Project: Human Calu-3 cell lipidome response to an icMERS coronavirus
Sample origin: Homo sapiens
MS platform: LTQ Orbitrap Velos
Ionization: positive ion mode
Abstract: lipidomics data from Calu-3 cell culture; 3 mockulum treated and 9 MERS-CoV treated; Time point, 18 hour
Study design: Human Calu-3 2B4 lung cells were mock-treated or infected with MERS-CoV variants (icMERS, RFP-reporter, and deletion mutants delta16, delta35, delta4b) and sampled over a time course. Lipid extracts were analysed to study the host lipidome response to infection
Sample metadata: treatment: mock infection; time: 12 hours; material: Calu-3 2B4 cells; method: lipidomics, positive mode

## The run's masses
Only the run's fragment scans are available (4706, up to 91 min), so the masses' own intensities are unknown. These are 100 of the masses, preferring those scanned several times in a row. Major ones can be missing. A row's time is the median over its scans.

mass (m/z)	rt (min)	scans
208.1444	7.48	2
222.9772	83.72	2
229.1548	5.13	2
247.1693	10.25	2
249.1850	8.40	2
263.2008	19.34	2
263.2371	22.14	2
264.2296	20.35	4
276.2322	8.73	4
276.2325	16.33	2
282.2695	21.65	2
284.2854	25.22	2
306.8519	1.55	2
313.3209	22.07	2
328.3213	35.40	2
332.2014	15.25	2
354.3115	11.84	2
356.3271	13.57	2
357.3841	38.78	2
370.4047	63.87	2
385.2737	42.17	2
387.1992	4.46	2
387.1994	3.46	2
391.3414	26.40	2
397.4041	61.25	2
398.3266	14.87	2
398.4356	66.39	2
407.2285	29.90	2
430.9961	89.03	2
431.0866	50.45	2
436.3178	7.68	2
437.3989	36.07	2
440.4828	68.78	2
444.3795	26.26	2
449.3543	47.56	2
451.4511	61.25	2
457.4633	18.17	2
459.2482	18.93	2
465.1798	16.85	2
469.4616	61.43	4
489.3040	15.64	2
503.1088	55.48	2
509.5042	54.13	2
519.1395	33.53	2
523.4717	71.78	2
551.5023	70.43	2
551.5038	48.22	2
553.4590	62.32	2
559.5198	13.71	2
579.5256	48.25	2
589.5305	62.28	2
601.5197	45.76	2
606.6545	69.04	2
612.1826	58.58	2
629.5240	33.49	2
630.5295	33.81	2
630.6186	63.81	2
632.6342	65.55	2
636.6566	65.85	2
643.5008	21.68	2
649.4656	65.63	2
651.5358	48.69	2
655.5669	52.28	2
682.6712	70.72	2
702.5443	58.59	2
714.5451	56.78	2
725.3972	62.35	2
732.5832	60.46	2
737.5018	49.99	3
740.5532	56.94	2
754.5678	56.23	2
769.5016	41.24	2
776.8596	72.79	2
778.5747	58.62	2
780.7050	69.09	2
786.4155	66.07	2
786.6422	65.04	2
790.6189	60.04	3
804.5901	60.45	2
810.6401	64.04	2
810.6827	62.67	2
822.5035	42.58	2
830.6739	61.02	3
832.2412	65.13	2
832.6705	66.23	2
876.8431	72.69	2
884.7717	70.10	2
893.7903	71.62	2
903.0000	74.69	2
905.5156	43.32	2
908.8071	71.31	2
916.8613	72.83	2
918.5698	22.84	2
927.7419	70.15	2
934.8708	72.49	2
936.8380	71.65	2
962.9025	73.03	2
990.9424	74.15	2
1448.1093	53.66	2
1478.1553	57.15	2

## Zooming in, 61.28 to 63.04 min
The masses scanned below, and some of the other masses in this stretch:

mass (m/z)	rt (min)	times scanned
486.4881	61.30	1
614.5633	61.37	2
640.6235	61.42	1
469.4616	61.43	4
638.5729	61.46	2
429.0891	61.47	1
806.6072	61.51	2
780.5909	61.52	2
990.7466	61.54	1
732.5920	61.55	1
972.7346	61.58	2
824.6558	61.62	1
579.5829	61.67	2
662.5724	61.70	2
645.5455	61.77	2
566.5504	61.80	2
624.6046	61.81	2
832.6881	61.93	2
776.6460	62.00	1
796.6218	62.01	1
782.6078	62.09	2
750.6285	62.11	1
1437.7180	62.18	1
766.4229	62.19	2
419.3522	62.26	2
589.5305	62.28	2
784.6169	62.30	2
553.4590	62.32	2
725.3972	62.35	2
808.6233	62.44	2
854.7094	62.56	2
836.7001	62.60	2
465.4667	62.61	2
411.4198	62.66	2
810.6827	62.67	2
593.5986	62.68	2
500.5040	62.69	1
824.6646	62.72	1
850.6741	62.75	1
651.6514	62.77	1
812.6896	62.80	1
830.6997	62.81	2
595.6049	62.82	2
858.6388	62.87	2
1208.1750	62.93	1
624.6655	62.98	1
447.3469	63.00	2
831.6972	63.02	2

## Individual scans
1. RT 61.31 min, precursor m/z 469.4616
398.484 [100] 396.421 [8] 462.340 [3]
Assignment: Ion formula probably C30H61O3+. A better scan would help confirm this. Some main peaks are unassigned, so the spectrum may be mixed.

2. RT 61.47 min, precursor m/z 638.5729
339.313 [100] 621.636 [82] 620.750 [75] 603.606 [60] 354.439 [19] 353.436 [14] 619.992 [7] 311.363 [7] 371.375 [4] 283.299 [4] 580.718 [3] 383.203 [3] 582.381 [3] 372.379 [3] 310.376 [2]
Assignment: The ion is C39H76NO5+. A better scan would help confirm this. Some main peaks are unassigned, so the spectrum may be mixed.

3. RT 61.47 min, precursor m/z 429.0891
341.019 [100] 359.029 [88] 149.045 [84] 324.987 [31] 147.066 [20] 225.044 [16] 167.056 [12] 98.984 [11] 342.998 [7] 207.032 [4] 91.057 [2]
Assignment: Likely siloxane background ion. Confidence 0.95.

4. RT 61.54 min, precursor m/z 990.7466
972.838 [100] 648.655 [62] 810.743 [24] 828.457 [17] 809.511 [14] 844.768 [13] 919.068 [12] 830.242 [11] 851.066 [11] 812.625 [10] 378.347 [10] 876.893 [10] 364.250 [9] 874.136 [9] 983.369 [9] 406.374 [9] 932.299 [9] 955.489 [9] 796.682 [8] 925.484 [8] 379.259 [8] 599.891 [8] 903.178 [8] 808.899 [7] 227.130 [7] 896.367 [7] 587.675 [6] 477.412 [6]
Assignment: Ion formula probably C54H104NO14+. This ion alone may not settle the call.

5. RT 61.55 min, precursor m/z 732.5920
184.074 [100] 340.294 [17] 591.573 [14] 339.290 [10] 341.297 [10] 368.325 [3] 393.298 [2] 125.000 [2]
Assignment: Ion formula probably C41H83NO7P+. Confidence 0.81.
Fragment ions:
- 591.573 C39H75O3+
- 339.290 C21H39O3+
- 184.074 C5H15NO4P+

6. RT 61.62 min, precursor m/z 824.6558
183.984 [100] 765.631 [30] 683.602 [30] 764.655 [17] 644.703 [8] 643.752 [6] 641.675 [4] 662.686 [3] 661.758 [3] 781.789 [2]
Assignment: Ion formula probably C48H91NO7P+. A better scan would help confirm this. Some main peaks are unassigned, so the spectrum may be mixed.

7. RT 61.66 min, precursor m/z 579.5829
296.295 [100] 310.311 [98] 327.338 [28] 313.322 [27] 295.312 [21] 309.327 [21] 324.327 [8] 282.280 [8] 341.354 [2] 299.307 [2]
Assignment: [M+H]+ of C37H74N2O2; probably N-[2-(heptadecanoylamino)ethyl]octadecanamide, CCCCCCCCCCCCCCCCCC(=O)NCCNC(=O)CCCCCCCCCCCCCCCC or a near isomer. Confidence 0.74. Likely class: Fatty Acyls.
Fragment ions:
- 327.338 C20H43N2O+
- 324.327 C21H42NO+
- 313.322 C19H41N2O+
- 310.311 C20H40NO+
- 309.327 C20H41N2+
- 296.295 C19H38NO+
- 295.312 C19H39N2+
- 282.280 C18H36NO+

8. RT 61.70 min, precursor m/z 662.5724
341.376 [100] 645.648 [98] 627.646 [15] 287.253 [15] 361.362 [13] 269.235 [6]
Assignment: Ion formula probably C41H76NO5+. A better scan would help confirm this. Some main peaks are unassigned, so the spectrum may be mixed.

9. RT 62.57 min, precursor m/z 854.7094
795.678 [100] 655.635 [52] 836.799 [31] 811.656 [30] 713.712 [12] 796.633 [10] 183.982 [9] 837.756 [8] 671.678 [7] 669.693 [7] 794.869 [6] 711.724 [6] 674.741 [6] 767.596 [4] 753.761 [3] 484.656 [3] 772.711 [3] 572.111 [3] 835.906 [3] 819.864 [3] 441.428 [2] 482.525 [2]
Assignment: Ion formula probably C50H96NO9+. This ion alone may not settle the call.

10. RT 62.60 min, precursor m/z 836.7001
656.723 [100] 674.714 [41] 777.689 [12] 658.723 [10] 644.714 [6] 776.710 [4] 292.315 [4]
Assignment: The ion is C50H94NO8+. A better scan would help confirm this.

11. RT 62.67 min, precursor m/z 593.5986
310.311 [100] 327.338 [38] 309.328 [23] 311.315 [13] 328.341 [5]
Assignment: [M+H]+ of C38H76N2O2; probably CCCCCCCCCCCCCCCCCC(=O)NCCNC(=O)CCCCCCCCCCCCCCCCC or a near isomer. Confidence 0.75.
Fragment ions:
- 327.338 C20H43N2O+
- 310.311 C20H40NO+
- 309.328 C20H41N2+

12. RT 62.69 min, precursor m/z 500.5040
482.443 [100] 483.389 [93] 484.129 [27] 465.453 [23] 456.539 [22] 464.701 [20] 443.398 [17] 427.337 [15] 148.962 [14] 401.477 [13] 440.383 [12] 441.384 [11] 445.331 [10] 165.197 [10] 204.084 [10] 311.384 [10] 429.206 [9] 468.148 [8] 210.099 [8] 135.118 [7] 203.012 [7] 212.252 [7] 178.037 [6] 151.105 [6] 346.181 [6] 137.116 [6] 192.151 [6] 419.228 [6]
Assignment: Ion formula probably C31H66NO3+. A better scan would help confirm this. Some main peaks are unassigned, so the spectrum may be mixed.

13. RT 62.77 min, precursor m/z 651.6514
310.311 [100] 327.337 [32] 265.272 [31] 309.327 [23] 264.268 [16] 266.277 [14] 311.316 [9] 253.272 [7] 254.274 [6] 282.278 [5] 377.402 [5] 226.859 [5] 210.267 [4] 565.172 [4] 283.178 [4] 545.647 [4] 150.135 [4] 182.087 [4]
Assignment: Likely inorganic or metal-containing ion. A better scan would help confirm this. Confidence 0.78.

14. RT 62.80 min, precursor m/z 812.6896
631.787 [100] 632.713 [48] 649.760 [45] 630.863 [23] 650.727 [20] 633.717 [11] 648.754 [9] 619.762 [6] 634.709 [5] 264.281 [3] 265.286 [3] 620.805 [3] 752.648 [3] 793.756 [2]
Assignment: Ion formula probably C48H95NO6P+. This ion alone may not settle the call. Some main peaks are unassigned, so the spectrum may be mixed.

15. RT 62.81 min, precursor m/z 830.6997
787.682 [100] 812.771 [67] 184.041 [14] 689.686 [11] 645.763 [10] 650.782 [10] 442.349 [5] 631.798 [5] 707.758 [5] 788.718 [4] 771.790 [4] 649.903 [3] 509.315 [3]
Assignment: Ion formula probably C48H97NO7P+.

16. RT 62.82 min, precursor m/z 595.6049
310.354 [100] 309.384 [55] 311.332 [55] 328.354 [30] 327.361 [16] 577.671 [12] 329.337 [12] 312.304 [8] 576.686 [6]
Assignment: Ion formula probably C38H77N2O2+. The selected precursor is its M+2 isotope peak.

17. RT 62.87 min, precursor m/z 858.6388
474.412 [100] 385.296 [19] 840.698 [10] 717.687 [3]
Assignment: The ion is C51H89NO7P+. A better scan would help confirm this. Confidence 0.96.
Fragment ions:
- 474.412 C34H52N+

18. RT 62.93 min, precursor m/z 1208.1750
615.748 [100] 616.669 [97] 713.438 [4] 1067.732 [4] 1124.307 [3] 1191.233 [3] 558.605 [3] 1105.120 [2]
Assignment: Ion formula probably C76H152N4NaO4+. This ion alone may not settle the call. Some main peaks are unassigned, so the spectrum may be mixed.

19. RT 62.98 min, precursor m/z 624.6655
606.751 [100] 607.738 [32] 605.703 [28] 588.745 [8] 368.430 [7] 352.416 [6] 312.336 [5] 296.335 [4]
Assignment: The ion is C41H86NO2+. A better scan would help confirm this.

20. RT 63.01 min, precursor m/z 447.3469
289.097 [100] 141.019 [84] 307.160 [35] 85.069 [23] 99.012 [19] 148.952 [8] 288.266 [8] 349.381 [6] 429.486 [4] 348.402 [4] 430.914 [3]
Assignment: Ion formula probably C28H47O4+. Some main peaks are unassigned, so the spectrum may be mixed.

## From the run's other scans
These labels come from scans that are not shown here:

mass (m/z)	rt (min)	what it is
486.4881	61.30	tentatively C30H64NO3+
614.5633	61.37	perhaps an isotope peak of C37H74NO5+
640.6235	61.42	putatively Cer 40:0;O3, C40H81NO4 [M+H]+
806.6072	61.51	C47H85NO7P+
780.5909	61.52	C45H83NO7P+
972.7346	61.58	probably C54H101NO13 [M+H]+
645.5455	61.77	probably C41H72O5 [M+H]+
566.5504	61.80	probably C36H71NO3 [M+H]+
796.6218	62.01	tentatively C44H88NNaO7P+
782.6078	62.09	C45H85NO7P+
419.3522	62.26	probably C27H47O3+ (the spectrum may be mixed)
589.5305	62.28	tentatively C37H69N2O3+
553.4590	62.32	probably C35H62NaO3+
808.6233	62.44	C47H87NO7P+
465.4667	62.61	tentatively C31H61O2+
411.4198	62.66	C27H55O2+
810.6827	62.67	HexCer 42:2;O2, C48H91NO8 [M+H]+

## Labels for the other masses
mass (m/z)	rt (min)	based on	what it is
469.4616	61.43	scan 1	tentatively C30H61O3+ (the spectrum may be mixed)
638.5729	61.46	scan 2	probably C39H76NO5+ (the spectrum may be mixed)
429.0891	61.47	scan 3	probably a siloxane background ion
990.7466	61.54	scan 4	tentatively C54H104NO14+
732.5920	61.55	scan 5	tentatively C41H83NO7P+
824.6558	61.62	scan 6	tentatively C48H91NO7P+ (the spectrum may be mixed)
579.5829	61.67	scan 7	likely N-[2-(heptadecanoylamino)ethyl]octadecanamide or an isomer, C37H74N2O2 [M+H]+, usually a lab contaminant
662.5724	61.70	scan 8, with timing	probably [M+NH4]+ of the molecule that gives 645.5455 (C41H72O5)
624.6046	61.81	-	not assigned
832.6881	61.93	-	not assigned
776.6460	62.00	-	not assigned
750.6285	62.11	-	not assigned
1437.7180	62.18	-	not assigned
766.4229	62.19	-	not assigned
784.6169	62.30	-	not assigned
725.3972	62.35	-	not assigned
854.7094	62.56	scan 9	tentatively C50H96NO9+
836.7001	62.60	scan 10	probably C50H94NO8+
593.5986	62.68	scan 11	likely CCCCCCCCCCCCCCCCCC(=O)NCCNC(=O)CCCCCCCCCCCCCCCCC or an isomer, C38H76N2O2 [M+H]+, usually a lab contaminant
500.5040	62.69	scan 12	tentatively C31H66NO3+ (the spectrum may be mixed)
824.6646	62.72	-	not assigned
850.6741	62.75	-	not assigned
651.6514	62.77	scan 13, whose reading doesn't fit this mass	not assigned
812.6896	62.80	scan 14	tentatively C48H95NO6P+ (the spectrum may be mixed)
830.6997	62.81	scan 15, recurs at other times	tentatively C48H97NO7P+ (perhaps background, or a peak's tail)
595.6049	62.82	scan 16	perhaps an isotope peak of C38H77N2O2+
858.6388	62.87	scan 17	probably C51H89NO7P+
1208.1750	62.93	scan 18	tentatively C76H152N4NaO4+ (the spectrum may be mixed)
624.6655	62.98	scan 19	probably C41H86NO2+
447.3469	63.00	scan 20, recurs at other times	tentatively C28H47O4+ (the spectrum may be mixed) (perhaps background, or a peak's tail)
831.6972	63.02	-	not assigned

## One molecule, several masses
- At 61.77 min, 2 masses probably come from one molecule, C41H72O5: 645.5455 [M+H]+ and 662.5724 [M+NH4]+.